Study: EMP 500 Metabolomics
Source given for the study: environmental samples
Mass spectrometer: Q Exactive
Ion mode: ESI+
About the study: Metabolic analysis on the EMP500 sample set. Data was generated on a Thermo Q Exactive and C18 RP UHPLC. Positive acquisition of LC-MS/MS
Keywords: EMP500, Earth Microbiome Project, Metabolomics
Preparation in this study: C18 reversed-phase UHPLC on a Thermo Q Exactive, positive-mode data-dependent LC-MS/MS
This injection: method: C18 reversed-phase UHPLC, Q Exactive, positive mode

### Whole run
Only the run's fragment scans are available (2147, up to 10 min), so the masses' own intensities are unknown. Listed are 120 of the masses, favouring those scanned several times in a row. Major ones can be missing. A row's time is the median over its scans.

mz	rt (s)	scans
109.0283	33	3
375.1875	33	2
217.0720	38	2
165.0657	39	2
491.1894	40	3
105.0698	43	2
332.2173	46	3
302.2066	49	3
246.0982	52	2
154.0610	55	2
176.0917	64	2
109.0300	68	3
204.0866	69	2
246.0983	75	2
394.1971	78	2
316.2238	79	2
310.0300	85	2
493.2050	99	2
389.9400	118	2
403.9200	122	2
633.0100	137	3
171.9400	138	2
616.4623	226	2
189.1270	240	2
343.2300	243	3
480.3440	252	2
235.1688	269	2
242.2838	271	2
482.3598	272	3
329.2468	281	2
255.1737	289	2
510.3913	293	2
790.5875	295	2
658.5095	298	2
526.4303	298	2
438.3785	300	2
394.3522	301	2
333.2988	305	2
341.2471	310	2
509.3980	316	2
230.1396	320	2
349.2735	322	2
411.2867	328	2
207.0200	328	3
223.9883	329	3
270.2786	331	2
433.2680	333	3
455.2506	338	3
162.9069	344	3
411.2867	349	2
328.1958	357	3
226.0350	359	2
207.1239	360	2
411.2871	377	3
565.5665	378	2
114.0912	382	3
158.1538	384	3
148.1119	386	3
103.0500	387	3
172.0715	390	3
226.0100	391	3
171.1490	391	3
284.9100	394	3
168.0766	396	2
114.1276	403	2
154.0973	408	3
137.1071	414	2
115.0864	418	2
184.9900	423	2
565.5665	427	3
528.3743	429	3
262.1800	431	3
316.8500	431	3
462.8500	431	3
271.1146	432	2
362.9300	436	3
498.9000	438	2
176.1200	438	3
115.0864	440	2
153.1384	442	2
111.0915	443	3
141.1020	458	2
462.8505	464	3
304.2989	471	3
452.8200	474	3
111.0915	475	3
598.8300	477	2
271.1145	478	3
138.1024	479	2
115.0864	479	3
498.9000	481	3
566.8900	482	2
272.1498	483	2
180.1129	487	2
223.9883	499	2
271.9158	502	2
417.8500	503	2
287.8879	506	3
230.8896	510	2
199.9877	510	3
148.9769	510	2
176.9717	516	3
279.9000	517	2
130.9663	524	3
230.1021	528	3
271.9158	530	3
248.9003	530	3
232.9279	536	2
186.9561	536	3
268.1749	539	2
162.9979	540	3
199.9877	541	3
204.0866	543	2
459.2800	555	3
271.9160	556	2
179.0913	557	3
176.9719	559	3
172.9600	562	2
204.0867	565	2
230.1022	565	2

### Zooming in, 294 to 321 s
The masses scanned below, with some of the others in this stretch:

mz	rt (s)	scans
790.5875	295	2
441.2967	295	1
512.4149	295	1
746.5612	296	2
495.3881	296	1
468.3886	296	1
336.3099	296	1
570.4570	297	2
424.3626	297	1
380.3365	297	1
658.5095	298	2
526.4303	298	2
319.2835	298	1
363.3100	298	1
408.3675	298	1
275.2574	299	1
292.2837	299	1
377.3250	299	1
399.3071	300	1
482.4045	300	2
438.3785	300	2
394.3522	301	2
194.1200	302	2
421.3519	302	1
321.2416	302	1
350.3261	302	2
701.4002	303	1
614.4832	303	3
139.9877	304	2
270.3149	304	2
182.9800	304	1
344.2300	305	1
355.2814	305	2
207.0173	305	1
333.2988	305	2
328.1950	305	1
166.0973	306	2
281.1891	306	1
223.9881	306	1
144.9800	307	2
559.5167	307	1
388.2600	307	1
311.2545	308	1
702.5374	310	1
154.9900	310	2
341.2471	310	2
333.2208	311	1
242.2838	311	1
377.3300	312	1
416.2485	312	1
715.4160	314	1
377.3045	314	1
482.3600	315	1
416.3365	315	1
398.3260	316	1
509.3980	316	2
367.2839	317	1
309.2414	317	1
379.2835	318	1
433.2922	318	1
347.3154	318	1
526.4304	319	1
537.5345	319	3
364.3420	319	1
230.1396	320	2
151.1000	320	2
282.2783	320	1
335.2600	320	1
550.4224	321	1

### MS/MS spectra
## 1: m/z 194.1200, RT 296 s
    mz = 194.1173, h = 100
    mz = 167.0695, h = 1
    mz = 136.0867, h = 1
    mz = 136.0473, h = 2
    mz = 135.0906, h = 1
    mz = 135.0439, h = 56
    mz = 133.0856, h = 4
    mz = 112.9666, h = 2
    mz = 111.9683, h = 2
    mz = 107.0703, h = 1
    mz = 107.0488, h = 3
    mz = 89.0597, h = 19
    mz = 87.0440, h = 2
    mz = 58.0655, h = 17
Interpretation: Likely formula C11H15NO2 ([M+H]+, ion C11H16NO2+).
Peaks:
  194.1173: C11H16NO2+ precursor
  135.0439: C8H7O2+ (C3H9N lost)
  107.0488: C7H7O+ (C4H9NO lost)
  58.0655: C3H8N+
Ranked candidates for C11H15NO2 [M+H]+:
  Butyl 4-aminobenzoate, CCCCOC(=O)c1ccc(N)cc1, p=0.20
  pentyl pyridine-4-carboxylate, CCCCCOC(=O)c1ccncc1, p=0.04
  other, p=0.76

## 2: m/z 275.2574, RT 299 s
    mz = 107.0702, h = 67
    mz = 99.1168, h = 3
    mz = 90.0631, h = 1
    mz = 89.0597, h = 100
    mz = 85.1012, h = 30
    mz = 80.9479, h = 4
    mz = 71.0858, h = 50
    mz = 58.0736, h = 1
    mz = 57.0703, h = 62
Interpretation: Likely 2-(2-dodecoxyethoxy)ethanol, CCCCCCCCCCCCOCCOCCO or a close isomer (C16H34O3, [M+H]+). Likely class: Organooxygen compounds.
Peaks:
  107.0702: C4H11O3+
  85.1012: C6H13+
  71.0858: C5H11+
  57.0703: C4H9+

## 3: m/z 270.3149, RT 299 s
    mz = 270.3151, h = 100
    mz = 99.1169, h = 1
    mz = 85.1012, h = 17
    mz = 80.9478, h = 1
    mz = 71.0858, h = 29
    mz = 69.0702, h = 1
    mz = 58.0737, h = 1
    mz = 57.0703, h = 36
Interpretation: The ion is C18H40N+. Likely class: Organonitrogen compounds.
Peaks:
  270.3151: C18H40N+ precursor
  85.1012: C6H13+
  71.0858: C5H11+
  57.0703: C4H9+

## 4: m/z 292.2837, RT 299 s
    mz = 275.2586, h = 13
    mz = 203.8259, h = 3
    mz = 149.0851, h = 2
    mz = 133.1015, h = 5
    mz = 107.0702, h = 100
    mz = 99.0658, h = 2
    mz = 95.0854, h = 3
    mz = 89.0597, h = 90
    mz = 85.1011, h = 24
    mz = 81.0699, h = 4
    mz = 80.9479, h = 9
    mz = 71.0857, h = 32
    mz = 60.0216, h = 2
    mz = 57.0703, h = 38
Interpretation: Appears at about the same time as scan 2, and the two masses fit one molecule, C16H34O3, as [M+H]+ there and [M+NH4]+ here. [M+NH4]+ of C16H34O3; a weak lead is 2-(2-dodecoxyethoxy)ethanol, CCCCCCCCCCCCOCCOCCO or something close to it. Likely class: Organooxygen compounds.
Peaks:
  275.2586: C16H35O3+ (NH3 lost)
  107.0702: C4H11O3+
  85.1011: C6H13+
  71.0857: C5H11+
  57.0703: C4H9+

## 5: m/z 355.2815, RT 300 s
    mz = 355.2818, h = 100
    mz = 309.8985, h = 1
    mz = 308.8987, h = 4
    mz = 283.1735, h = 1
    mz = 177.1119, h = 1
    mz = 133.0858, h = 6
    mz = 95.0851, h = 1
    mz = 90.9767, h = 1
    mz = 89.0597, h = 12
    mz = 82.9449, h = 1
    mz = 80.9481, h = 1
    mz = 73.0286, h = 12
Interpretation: Likely formula C19H40O4 ([M+Na]+, ion C19H40NaO4+). This ion alone may not settle the call.
Peaks:
  355.2818: C19H40NaO4+ precursor
  95.0851: C7H11+
  73.0286: C3H5O2+

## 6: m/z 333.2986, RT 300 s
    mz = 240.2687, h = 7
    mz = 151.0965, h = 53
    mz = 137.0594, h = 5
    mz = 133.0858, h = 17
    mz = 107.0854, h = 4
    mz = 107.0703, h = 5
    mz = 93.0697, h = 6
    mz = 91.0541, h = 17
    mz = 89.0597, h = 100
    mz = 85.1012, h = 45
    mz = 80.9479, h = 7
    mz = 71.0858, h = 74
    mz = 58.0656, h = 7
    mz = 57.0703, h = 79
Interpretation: Appears at about the same time as scan 5, and together they fit one molecule, C19H40O4, as [M+Na]+ there and [M+H]+ here. [M+H]+ of C19H40O4; a weak lead is 2-[2-(2-tridecoxyethoxy)ethoxy]ethanol, CCCCCCCCCCCCCOCCOCCOCCO or something close to it. Likely class: Organooxygen compounds.
Peaks:
  151.0965: C6H15O4+
  107.0854: C8H11+
  107.0703: C4H11O3+
  93.0697: C7H9+
  91.0541: C7H7+
  85.1012: C6H13+
  71.0858: C5H11+
  57.0703: C4H9+

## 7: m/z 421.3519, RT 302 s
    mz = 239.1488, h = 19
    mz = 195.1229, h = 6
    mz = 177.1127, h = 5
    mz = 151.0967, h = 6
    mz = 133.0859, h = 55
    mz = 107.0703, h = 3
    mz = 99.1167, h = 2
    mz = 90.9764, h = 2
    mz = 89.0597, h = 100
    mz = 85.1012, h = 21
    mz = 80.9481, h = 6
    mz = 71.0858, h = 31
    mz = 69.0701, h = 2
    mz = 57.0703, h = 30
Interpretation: Likely formula C23H48O6 ([M+H]+, ion C23H49O6+). Likely class: Organooxygen compounds.
Peaks:
  239.1488: C10H23O6+
  195.1229: C8H19O5+
  151.0967: C6H15O4+
  85.1012: C6H13+
  71.0858: C5H11+
  57.0703: C4H9+
Ranked candidates for C23H48O6 [M+H]+:
  2-[2-[2-[2-(2-tridecoxyethoxy)ethoxy]ethoxy]ethoxy]ethanol, CCCCCCCCCCCCCOCCOCCOCCOCCOCCO, p=0.48
  other, p=0.52

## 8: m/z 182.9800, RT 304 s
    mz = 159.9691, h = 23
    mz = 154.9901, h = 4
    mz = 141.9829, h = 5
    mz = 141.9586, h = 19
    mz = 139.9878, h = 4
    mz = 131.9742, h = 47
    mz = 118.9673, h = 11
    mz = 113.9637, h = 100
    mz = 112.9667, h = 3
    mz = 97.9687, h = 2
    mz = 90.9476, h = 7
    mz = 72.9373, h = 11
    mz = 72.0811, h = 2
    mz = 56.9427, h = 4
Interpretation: Likely inorganic or metal-containing ion.

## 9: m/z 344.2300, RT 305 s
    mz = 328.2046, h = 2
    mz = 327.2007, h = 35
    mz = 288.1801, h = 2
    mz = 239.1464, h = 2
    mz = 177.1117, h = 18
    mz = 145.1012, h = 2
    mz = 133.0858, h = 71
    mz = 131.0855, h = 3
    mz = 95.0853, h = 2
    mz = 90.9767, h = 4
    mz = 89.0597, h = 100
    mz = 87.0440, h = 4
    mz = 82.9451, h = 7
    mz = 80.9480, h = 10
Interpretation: Tentative composition C22H31O3+. The selected precursor is its M+1 isotope peak.

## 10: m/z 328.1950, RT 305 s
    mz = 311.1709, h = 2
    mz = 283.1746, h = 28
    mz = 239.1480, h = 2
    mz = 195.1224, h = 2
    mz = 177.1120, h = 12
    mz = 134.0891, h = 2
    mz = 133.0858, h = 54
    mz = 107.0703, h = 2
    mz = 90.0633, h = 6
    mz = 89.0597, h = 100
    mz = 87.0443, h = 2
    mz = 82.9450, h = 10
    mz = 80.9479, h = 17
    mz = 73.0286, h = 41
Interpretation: Likely O=COCCOCCOCCOCCOCCOCCO (C13H26O8, [M+NH4]+). Likely class: Carboxylic acids and derivatives.
Peaks:
  283.1746: C12H27O7+ (CH3NO lost)
  177.1120: C8H17O4+ (piece *CCOCCOCCOCCO)
  133.0858: C6H13O3+ (piece *CCOCCOCCO)
  89.0597: C4H9O2+ (piece *CCOCCO)
  73.0286: C3H5O2+
Ranked candidates for C13H26O8 [M+NH4]+:
  O=COCCOCCOCCOCCOCCOCCO, p=0.75
  other, p=0.25

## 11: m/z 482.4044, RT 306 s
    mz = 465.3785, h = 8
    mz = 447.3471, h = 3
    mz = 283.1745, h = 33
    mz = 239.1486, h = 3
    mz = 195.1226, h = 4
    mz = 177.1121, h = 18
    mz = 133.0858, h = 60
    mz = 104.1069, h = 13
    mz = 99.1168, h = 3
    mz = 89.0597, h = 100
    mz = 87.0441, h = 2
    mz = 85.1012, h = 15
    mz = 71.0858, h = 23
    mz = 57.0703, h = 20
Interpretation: Likely formula C25H52O7 ([M+NH4]+, ion C25H56NO7+). Likely class: Organooxygen compounds.
Peaks:
  465.3785: C25H53O7+ (NH3 lost)
  283.1745: C12H27O7+
  85.1012: C6H13+
  71.0858: C5H11+
  57.0703: C4H9+
Ranked candidates for C25H52O7 [M+NH4]+:
  CCCCCCCCCCCCCOCCOCCOCCOCCOCCOCCO, p=0.28
  CCCCCCCCCCCC(C)OCCOCCOCCOCCOCCOCCO (in silico), p=0.06
  other, p=0.66

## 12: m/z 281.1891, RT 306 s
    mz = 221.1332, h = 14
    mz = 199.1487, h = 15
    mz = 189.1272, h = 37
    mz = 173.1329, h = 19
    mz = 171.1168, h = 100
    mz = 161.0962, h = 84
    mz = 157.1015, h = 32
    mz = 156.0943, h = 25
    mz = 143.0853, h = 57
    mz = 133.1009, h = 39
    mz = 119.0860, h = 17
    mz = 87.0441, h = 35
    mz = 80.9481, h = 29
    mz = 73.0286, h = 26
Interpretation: The ion is C20H25O+.
Peaks:
  221.1332: C17H17+ (C3H8O lost)
  199.1487: C15H19+ (C5H6O lost)
  189.1272: C13H17O+ (C7H8 lost)
  173.1329: C13H17+
  171.1168: C13H15+
  161.0962: C11H13O+
  157.1015: C12H13+
  156.0943: C12H12+•
  143.0853: C11H11+
  133.1009: C10H13+
  119.0860: C9H11+

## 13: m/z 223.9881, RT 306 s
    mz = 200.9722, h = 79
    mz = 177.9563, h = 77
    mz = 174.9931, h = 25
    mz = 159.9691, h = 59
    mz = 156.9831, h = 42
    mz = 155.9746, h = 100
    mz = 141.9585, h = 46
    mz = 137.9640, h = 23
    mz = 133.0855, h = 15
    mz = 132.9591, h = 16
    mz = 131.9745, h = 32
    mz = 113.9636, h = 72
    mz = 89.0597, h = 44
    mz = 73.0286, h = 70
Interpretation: Likely inorganic or metal-containing ion.

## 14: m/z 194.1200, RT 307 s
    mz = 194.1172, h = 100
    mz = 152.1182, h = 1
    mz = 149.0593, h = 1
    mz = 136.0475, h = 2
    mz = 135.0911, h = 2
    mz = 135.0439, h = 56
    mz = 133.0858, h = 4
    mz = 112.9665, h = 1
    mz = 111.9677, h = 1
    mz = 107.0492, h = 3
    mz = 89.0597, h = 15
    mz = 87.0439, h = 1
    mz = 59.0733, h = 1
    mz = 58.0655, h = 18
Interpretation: Likely formula C11H15NO2 ([M+H]+, ion C11H16NO2+).
Peaks:
  194.1172: C11H16NO2+ precursor
  135.0439: C8H7O2+ (C3H9N lost)
  107.0492: C7H7O+ (C4H9NO lost)
  58.0655: C3H8N+
Ranked candidates for C11H15NO2 [M+H]+:
  Butyl 4-aminobenzoate, CCCCOC(=O)c1ccc(N)cc1, p=0.20
  pentyl pyridine-4-carboxylate, CCCCCOC(=O)c1ccncc1, p=0.04
  other, p=0.76

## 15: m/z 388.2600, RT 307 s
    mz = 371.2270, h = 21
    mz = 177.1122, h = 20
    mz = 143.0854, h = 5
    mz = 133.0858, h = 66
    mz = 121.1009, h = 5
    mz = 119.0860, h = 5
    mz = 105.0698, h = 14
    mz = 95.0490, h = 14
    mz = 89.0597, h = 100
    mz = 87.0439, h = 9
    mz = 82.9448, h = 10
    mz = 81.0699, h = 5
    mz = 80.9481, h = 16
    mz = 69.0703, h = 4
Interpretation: Low-mass fragments fit 133.0858 C6H13O3+, 121.1009 C9H13+, 105.0698 C8H9+, 95.0490 C6H7O+, 89.0597 C4H9O2+, 87.0439 C4H7O2+. Commonly read as 133.0858 (polyethylene glycol unit), 89.0597 (polyethylene glycol unit), though other structures fit. Candidate ion formulas, none certain: C20H39NO4P+ 0.12. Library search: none.

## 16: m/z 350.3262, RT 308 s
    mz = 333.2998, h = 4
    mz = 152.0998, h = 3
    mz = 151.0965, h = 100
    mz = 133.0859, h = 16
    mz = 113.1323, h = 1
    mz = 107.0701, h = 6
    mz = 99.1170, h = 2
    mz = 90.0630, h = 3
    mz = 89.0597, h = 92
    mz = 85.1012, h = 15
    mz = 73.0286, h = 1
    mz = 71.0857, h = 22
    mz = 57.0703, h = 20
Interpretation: Elutes with scan 6, and the two masses fit one molecule, C19H40O4, as [M+H]+ there and [M+NH4]+ here. [M+NH4]+ of C19H40O4; a weak lead is 2-[2-(2-tridecoxyethoxy)ethoxy]ethanol, CCCCCCCCCCCCCOCCOCCOCCO or something close to it. Likely class: Organooxygen compounds.
Peaks:
  151.0965: C6H15O4+
  107.0701: C4H11O3+
  85.1012: C6H13+
  71.0857: C5H11+
  57.0703: C4H9+

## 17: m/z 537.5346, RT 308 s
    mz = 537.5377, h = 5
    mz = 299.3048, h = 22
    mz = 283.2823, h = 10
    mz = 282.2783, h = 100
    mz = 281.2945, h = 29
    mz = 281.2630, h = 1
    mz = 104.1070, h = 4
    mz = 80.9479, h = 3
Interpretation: [M+H]+ of C34H68N2O2; a weak lead is N-[2-(hexadecanoylamino)ethyl]hexadecanamide, CCCCCCCCCCCCCCCC(=O)NCCNC(=O)CCCCCCCCCCCCCCC or something close to it. Likely class: Fatty Acyls.
Peaks:
  537.5377: C34H69N2O2+ precursor
  299.3048: C18H39N2O+
  282.2783: C18H36NO+
  281.2945: C18H37N2+

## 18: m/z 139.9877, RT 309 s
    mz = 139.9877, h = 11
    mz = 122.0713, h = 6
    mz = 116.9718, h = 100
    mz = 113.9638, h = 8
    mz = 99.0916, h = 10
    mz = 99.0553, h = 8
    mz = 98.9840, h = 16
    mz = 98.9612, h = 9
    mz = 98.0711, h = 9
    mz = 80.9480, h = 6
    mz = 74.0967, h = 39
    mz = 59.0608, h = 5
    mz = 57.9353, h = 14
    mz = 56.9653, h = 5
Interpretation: Reads as nickel adduct ion (NiC4H6N2+).

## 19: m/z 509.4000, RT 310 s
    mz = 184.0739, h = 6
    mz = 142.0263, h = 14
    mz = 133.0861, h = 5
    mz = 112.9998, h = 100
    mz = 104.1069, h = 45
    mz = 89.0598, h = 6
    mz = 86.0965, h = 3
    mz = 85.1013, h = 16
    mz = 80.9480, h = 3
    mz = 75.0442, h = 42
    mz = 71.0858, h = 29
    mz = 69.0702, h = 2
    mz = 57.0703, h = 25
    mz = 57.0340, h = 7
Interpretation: Low-mass fragments fit 133.0861 C6H13O3+, 104.1069 C5H14NO+, 89.0598 C4H9O2+, 85.1013 C6H13+, 75.0442 C3H7O2+, 71.0858 C5H11+, 57.0703 C4H9+, 57.0340 C3H5O+. Commonly read as 104.1069 (choline), though other structures fit. Formula: undetermined. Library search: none.

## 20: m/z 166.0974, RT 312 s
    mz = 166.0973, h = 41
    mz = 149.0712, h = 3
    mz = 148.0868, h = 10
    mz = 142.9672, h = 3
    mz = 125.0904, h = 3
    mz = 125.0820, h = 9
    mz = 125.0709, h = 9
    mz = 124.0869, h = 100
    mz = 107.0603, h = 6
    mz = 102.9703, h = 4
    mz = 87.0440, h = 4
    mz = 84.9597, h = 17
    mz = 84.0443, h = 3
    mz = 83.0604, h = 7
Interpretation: Likely formula C8H11N3O ([M+H]+, ion C8H12N3O+).
Peaks:
  166.0973: C8H12N3O+ precursor
  148.0868: C8H10N3+ (H2O lost)
  125.0709: C6H9N2O+ (C2H3N lost)
  124.0869: C6H10N3+ (C2H2O lost)
  107.0603: C6H7N2+ (C2H5NO lost)
  83.0604: C4H7N2+ (C4H5NO lost)
Ranked candidates for C8H11N3O [M+H]+:
  N-(2,4-diaminophenyl)acetamide, CC(=O)Nc1ccc(N)cc1N, p=0.08
  CC(=O)Nc1cnc(C)nc1C (in silico), p=0.05
  N-(2,5-dimethylpyrimidin-4-yl)acetamide, CC(=O)Nc1nc(C)ncc1C (in silico), p=0.03
  other, p=0.84

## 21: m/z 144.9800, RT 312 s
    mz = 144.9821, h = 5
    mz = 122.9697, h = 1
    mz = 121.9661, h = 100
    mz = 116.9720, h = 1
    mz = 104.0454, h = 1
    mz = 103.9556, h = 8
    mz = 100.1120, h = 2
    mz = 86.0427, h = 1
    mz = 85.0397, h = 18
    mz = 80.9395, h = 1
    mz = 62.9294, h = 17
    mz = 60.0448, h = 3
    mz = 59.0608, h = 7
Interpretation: Likely inorganic or metal-containing ion. A better scan would help confirm this.

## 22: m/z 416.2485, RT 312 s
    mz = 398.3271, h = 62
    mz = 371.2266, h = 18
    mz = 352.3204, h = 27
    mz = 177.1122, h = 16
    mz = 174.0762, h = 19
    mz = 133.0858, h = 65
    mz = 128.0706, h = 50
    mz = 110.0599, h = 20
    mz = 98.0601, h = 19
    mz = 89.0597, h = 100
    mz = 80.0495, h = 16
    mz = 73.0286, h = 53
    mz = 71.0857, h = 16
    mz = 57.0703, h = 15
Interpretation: Tentative composition C17H38NO10+. Likely class: Carboxylic acids and derivatives. A better scan would help confirm this.
Peaks:
  371.2266: C16H35O9+ (CH3NO lost)
  177.1122: C8H17O4+
  174.0762: C7H12NO4+
  133.0858: C6H13O3+
  89.0597: C4H9O2+
  73.0286: C3H5O2+
  71.0857: C5H11+
  57.0703: C4H9+

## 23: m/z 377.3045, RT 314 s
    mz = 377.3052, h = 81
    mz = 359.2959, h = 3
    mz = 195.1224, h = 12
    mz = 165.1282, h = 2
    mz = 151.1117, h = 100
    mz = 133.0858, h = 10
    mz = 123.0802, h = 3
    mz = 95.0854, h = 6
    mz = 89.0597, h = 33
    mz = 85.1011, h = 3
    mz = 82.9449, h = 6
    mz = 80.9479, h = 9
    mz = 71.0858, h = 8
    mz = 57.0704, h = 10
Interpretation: The ion is C24H41O3+.
Peaks:
  377.3052: C24H41O3+ precursor
  151.1117: C10H15O+
  95.0854: C7H11+
  71.0858: C5H11+
  57.0704: C4H9+

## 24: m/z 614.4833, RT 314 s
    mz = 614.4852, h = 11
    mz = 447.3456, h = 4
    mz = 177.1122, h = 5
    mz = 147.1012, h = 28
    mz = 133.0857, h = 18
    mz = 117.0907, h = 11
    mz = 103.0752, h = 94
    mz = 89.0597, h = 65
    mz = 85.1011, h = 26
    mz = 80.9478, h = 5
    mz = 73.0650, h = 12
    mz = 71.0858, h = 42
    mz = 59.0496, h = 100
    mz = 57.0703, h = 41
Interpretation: [M+NH4]+ of C31H64O10; a weak lead is CCCCCCCCCCCCOCCOCCOCCOCCOCCOCCOCCOCCOCCOC or something close to it. Likely class: Organooxygen compounds.
Peaks:
  614.4852: C31H68NO10+ precursor
  177.1122: C8H17O4+
  147.1012: C7H15O3+
  133.0857: C6H13O3+
  117.0907: C6H13O2+
  103.0752: C5H11O2+
  89.0597: C4H9O2+
  85.1011: C6H13+
  73.0650: C4H9O+
  71.0858: C5H11+
  59.0496: C3H7O+
  57.0703: C4H9+

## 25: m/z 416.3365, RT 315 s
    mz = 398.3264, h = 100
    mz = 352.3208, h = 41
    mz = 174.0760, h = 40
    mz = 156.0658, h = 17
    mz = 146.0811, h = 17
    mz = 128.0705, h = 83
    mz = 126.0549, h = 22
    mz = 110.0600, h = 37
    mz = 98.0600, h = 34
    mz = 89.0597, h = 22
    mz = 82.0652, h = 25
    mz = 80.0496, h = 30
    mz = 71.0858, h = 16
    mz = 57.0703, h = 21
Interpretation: The ion is C23H46NO5+.
Peaks:
  398.3264: C23H44NO4+ (H2O lost)
  352.3208: C22H42NO2+ (CH2O2 + H2O lost)
  174.0760: C7H12NO4+
  156.0658: C7H10NO3+
  146.0811: C6H12NO3+
  128.0705: C6H10NO2+
  126.0549: C6H8NO2+
  110.0600: C6H8NO+
  98.0600: C5H8NO+
  82.0652: C5H8N+
  80.0496: C5H6N+
  71.0858: C5H11+
  57.0703: C4H9+

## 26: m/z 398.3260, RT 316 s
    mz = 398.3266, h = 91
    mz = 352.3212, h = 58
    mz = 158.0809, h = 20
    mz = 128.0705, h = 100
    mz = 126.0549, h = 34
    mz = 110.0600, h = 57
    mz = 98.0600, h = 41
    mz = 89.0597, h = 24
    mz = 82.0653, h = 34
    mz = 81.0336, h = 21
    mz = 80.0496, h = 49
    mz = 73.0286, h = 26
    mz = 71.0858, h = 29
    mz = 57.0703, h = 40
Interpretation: Tentative composition C23H44NO4+. A better scan would help confirm this.
Peaks:
  398.3266: C23H44NO4+ precursor
  352.3212: C22H42NO2+ (CH2O2 lost)
  158.0809: C7H12NO3+
  128.0705: C6H10NO2+
  126.0549: C6H8NO2+
  110.0600: C6H8NO+
  98.0600: C5H8NO+
  82.0653: C5H8N+
  81.0336: C5H5O+
  80.0496: C5H6N+
  73.0286: C3H5O2+
  71.0858: C5H11+
  57.0703: C4H9+

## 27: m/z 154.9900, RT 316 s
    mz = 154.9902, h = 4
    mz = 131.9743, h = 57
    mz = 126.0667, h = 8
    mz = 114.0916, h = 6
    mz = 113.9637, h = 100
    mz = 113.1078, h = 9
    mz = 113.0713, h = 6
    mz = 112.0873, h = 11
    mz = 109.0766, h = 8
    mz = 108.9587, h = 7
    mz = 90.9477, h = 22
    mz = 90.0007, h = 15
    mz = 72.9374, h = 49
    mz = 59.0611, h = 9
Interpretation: Reads as iron adduct ion (FeC4H7N2O+).

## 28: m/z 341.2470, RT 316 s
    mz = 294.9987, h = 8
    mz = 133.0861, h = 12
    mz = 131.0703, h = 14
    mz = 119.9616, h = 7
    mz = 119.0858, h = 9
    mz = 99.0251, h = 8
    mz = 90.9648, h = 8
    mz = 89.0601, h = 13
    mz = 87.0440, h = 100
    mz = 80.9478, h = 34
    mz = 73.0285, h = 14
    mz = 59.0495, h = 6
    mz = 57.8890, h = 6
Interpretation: Tentative composition C23H33O2+.
Peaks:
  119.0858: C9H11+
  87.0440: C4H7O2+
  73.0285: C3H5O2+
  59.0495: C3H7O+
Ranked candidates for C23H32O2 [M+H]+:
  Medrogestone, CC(=O)C1(C)CCC2C3C=C(C)C4=CC(=O)CCC4(C)C3CCC21C, p=0.10
  other, p=0.90

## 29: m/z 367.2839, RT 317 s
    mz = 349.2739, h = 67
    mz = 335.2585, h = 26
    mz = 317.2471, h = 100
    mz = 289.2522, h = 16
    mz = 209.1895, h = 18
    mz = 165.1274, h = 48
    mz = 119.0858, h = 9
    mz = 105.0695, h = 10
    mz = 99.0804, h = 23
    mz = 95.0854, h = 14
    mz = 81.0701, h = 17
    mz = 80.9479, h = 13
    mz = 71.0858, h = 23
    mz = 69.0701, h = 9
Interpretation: The ion is C22H39O4+.
Peaks:
  349.2739: C22H37O3+ (H2O lost)
  335.2585: C21H35O3+ (CH4O lost)
  317.2471: C21H33O2+
  289.2522: C20H33O+ (C2H6O3 lost)
  209.1895: C14H25O+
  165.1274: C11H17O+
  119.0858: C9H11+
  105.0695: C8H9+
  99.0804: C6H11O+
  95.0854: C7H11+
  81.0701: C6H9+
  71.0858: C5H11+
  69.0701: C5H9+

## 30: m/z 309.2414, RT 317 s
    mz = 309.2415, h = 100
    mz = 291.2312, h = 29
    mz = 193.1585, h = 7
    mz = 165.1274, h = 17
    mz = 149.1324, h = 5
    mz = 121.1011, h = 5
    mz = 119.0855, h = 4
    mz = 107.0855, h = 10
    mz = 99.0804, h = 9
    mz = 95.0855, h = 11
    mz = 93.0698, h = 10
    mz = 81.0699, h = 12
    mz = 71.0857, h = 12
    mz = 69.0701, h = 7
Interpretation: Likely formula C19H32O3 ([M+H]+, ion C19H33O3+).
Peaks:
  309.2415: C19H33O3+ precursor
  291.2312: C19H31O2+ (H2O lost)
  193.1585: C13H21O+
  165.1274: C11H17O+
  149.1324: C11H17+
  121.1011: C9H13+
  119.0855: C9H11+
  107.0855: C8H11+
  99.0804: C6H11O+
  95.0855: C7H11+
  93.0698: C7H9+
  81.0699: C6H9+
  71.0857: C5H11+
  69.0701: C5H9+

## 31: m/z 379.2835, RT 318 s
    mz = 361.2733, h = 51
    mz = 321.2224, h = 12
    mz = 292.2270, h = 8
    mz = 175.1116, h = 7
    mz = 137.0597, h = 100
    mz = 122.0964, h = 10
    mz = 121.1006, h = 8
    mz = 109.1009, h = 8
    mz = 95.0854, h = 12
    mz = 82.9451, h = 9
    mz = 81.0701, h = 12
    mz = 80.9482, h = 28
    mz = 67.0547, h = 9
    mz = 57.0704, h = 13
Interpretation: The ion is C23H39O4+.
Peaks:
  361.2733: C23H37O3+ (H2O lost)
  175.1116: C12H15O+
  137.0597: C8H9O2+
  121.1006: C9H13+
  109.1009: C8H13+
  95.0854: C7H11+
  81.0701: C6H9+
  67.0547: C5H7+
  57.0704: C4H9+

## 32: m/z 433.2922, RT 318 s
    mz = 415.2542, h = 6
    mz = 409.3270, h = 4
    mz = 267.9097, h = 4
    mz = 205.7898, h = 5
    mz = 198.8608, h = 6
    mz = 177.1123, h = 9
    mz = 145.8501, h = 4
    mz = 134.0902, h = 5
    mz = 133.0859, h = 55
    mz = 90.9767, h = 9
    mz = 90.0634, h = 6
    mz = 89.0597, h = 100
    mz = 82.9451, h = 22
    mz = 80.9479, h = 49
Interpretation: Tentative composition C24H42NaO5+.

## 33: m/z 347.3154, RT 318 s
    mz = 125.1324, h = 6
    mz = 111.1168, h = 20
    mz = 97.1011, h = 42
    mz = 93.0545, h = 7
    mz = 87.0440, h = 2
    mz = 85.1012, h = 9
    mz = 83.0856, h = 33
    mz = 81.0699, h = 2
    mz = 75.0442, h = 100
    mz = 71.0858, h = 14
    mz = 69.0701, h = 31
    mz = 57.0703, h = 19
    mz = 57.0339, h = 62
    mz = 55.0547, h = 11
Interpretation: Likely formula C20H42O4 ([M+H]+, ion C20H43O4+).
Peaks:
  125.1324: C9H17+
  111.1168: C8H15+
  97.1011: C7H13+
  93.0545: C3H9O3+
  85.1012: C6H13+
  83.0856: C6H11+
  75.0442: C3H7O2+
  71.0858: C5H11+
  69.0701: C5H9+
  57.0703: C4H9+
  57.0339: C3H5O+
  55.0547: C4H7+
Ranked candidates for C20H42O4 [M+H]+:
  3-(2-hydroxyheptadecoxy)propane-1,2-diol, CCCCCCCCCCCCCCCC(O)COCC(O)CO, p=0.05
  1-O-(2R-methoxy-hexadecyl)-glycerol, CCCCCCCCCCCCCCC(COCC(O)CO)OC, p=0.05
  other, p=0.90

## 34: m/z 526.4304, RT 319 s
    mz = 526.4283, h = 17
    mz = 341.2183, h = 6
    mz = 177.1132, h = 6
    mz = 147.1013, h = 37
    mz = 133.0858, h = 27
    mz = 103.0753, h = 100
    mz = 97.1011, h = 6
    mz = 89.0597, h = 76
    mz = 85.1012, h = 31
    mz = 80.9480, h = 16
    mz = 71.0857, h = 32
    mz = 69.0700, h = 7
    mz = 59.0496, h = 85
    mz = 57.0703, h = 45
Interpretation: [M+NH4]+ of C27H56O8; a weak lead is CCCCCCCCCCCCOCCOCCOCCOCCOCCOCCOCCOC or something close to it. Likely class: Organooxygen compounds.
Peaks:
  526.4283: C27H60NO8+ precursor
  341.2183: C15H33O8+
  147.1013: C7H15O3+
  103.0753: C5H11O2+
  97.1011: C7H13+
  85.1012: C6H13+
  71.0857: C5H11+
  69.0700: C5H9+
  59.0496: C3H7O+
  57.0703: C4H9+

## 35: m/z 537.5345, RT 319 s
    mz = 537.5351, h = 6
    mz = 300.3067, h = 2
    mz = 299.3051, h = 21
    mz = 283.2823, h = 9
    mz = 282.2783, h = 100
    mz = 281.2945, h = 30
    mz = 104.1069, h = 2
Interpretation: [M+H]+ of C34H68N2O2; a weak lead is N-[2-(hexadecanoylamino)ethyl]hexadecanamide, CCCCCCCCCCCCCCCC(=O)NCCNC(=O)CCCCCCCCCCCCCCC or something close to it. Likely class: Fatty Acyls.
Peaks:
  537.5351: C34H69N2O2+ precursor
  299.3051: C18H39N2O+
  282.2783: C18H36NO+
  281.2945: C18H37N2+

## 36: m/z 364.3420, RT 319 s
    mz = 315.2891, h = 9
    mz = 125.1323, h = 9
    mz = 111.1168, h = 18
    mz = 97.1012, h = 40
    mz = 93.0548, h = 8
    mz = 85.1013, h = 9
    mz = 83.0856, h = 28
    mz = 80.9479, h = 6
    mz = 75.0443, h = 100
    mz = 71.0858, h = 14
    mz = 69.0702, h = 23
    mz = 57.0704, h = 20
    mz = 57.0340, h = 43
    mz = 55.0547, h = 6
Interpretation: Elutes with scan 33, and together they fit one molecule, C20H42O4, as [M+H]+ there and [M+NH4]+ here. [M+NH4]+ of C20H42O4; a weak lead is 1-O-(2R-methoxy-hexadecyl)-glycerol, CCCCCCCCCCCCCCC(COCC(O)CO)OC or something close to it.
Peaks:
  315.2891: C19H39O3+
  125.1323: C9H17+
  111.1168: C8H15+
  97.1012: C7H13+
  93.0548: C3H9O3+
  85.1013: C6H13+
  83.0856: C6H11+
  75.0443: C3H7O2+
  71.0858: C5H11+
  69.0702: C5H9+
  57.0704: C4H9+
  57.0340: C3H5O+
  55.0547: C4H7+

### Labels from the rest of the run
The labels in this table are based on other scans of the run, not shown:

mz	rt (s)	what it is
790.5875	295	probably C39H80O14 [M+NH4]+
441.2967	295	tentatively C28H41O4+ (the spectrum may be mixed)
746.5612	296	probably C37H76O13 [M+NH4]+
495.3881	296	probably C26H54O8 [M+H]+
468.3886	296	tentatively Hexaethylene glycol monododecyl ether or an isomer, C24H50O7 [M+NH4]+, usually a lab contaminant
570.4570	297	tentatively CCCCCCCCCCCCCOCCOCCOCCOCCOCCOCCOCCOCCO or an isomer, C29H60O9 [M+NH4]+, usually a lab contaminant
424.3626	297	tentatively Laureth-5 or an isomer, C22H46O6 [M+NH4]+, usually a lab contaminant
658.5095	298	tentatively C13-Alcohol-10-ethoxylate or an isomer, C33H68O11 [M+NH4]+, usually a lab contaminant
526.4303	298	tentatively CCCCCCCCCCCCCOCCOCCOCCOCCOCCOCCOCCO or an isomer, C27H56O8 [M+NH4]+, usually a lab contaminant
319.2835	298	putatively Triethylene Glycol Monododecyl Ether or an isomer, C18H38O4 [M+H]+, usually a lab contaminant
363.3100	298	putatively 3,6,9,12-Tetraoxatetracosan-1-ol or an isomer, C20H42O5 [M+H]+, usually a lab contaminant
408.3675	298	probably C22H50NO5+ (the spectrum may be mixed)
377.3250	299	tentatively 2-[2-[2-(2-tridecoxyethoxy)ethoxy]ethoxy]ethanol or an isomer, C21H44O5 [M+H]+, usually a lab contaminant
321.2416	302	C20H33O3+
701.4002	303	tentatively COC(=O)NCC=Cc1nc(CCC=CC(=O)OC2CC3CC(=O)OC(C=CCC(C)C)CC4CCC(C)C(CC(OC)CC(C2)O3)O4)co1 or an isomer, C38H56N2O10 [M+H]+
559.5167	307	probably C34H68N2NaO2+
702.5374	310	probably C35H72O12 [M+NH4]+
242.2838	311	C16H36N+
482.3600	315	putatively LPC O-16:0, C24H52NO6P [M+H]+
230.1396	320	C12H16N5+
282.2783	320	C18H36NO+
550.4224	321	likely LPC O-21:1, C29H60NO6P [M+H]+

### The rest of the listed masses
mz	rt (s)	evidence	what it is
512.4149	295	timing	probably [M+NH4]+ of the molecule that gives 495.3881 (C26H54O8)
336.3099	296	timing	probably [M+NH4]+ of the molecule that gives 319.2835 (putatively Triethylene Glycol Monododecyl Ether or an isomer), usually a lab contaminant
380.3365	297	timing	probably [M+NH4]+ of the molecule that gives 363.3100 (putatively 3,6,9,12-Tetraoxatetracosan-1-ol or an isomer), usually a lab contaminant
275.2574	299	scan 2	likely 2-(2-dodecoxyethoxy)ethanol or an isomer, C16H34O3 [M+H]+, usually a lab contaminant
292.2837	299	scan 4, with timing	probably [M+NH4]+ of the molecule that gives 275.2574 (likely 2-(2-dodecoxyethoxy)ethanol or an isomer), usually a lab contaminant
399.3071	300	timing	probably [M+Na]+ of the molecule that gives 377.3250 (C21H44O5), usually a lab contaminant
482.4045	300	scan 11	probably C25H52O7 [M+NH4]+, in a PEG-type series, so probably a contaminant
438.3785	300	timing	probably [M+NH4]+ of the molecule that gives 421.3519 (C23H48O6)
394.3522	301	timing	probably [M+NH4]+ of the molecule that gives 377.3250 (C21H44O5), usually a lab contaminant
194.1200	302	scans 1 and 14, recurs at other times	probably C11H15NO2 [M+H]+ (perhaps background, or a peak's tail)
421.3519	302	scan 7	probably C23H48O6 [M+H]+
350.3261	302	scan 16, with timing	probably [M+NH4]+ of the molecule that gives 333.2988 (tentatively 2-[2-(2-tridecoxyethoxy)ethoxy]ethanol or an isomer), usually a lab contaminant
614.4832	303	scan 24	tentatively CCCCCCCCCCCCOCCOCCOCCOCCOCCOCCOCCOCCOCCOC or an isomer, C31H64O10 [M+NH4]+, usually a lab contaminant
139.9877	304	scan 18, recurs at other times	probably a nickel adduct ion (perhaps background, or a peak's tail)
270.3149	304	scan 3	C18H40N+
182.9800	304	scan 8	probably an inorganic or metal-containing ion
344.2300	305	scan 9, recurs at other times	perhaps an isotope peak of C22H31O3+ (perhaps background, or a peak's tail)
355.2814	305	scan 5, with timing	probably [M+Na]+ of the molecule that gives 333.2988 (tentatively 2-[2-(2-tridecoxyethoxy)ethoxy]ethanol or an isomer), usually a lab contaminant
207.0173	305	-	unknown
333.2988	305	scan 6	tentatively 2-[2-(2-tridecoxyethoxy)ethoxy]ethanol or an isomer, C19H40O4 [M+H]+, usually a lab contaminant
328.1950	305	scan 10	likely O=COCCOCCOCCOCCOCCOCCO, C13H26O8 [M+NH4]+, usually a lab contaminant
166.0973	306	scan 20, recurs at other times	probably C8H11N3O [M+H]+ (perhaps background, or a peak's tail)
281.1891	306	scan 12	C20H25O+
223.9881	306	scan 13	probably an inorganic or metal-containing ion
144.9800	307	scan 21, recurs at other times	probably an inorganic or metal-containing ion (perhaps background, or a peak's tail)
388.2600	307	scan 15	unknown
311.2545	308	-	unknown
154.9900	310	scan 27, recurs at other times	probably an iron adduct ion (perhaps background, or a peak's tail)
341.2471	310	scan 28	tentatively C23H33O2+
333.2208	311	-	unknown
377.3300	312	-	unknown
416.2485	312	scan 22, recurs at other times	tentatively C17H38NO10+ (perhaps background, or a peak's tail)
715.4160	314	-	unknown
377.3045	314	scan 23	C24H41O3+
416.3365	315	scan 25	C23H46NO5+
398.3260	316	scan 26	tentatively C23H44NO4+
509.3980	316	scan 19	unknown
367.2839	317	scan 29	C22H39O4+
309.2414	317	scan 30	probably C19H32O3 [M+H]+
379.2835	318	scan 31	C23H39O4+
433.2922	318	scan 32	tentatively C24H42NaO5+
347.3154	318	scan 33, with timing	probably [M+H]+ of the molecule that gives 364.3420 (tentatively 1-O-(2R-methoxy-hexadecyl)-glycerol or an isomer)
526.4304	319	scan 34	tentatively CCCCCCCCCCCCOCCOCCOCCOCCOCCOCCOCCOC or an isomer, C27H56O8 [M+NH4]+, usually a lab contaminant
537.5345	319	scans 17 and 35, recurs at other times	tentatively N-[2-(hexadecanoylamino)ethyl]hexadecanamide or an isomer, C34H68N2O2 [M+H]+, usually a lab contaminant (perhaps background, or a peak's tail)
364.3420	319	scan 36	tentatively 1-O-(2R-methoxy-hexadecyl)-glycerol or an isomer, C20H42O4 [M+NH4]+
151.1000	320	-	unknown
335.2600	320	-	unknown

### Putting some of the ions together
- At 296 s, 2 masses probably come from one molecule, C26H54O8: 495.3881 [M+H]+ and 512.4149 [M+NH4]+.
- At 298 s, 2 masses probably come from one molecule, putatively Triethylene Glycol Monododecyl Ether or an isomer (C18H38O4), usually a lab contaminant: 319.2835 [M+H]+ and 336.3099 [M+NH4]+.
- At 298 s, 2 masses probably come from one molecule, putatively 3,6,9,12-Tetraoxatetracosan-1-ol or an isomer (C20H42O5), usually a lab contaminant: 363.3100 [M+H]+ and 380.3365 [M+NH4]+.
- At 299 s, 2 masses probably come from one molecule, likely 2-(2-dodecoxyethoxy)ethanol or an isomer (C16H34O3), usually a lab contaminant: 275.2574 [M+H]+ and 292.2837 [M+NH4]+.
- At 299 s, 3 masses probably come from one molecule, tentatively 2-[2-[2-(2-tridecoxyethoxy)ethoxy]ethoxy]ethanol or an isomer (C21H44O5), usually a lab contaminant: 377.3250 [M+H]+, 399.3071 [M+Na]+ and 394.3522 [M+NH4]+.
- At 302 s, 2 masses probably come from one molecule, C23H48O6: 421.3519 [M+H]+ and 438.3785 [M+NH4]+.
- At 305 s, 3 masses probably come from one molecule, tentatively 2-[2-(2-tridecoxyethoxy)ethoxy]ethanol or an isomer (C19H40O4), usually a lab contaminant: 333.2988 [M+H]+, 355.2814 [M+Na]+ and 350.3261 [M+NH4]+.
- At 319 s, 2 masses probably come from one molecule, tentatively 1-O-(2R-methoxy-hexadecyl)-glycerol or an isomer (C20H42O4): 364.3420 [M+NH4]+ and 347.3154 [M+H]+.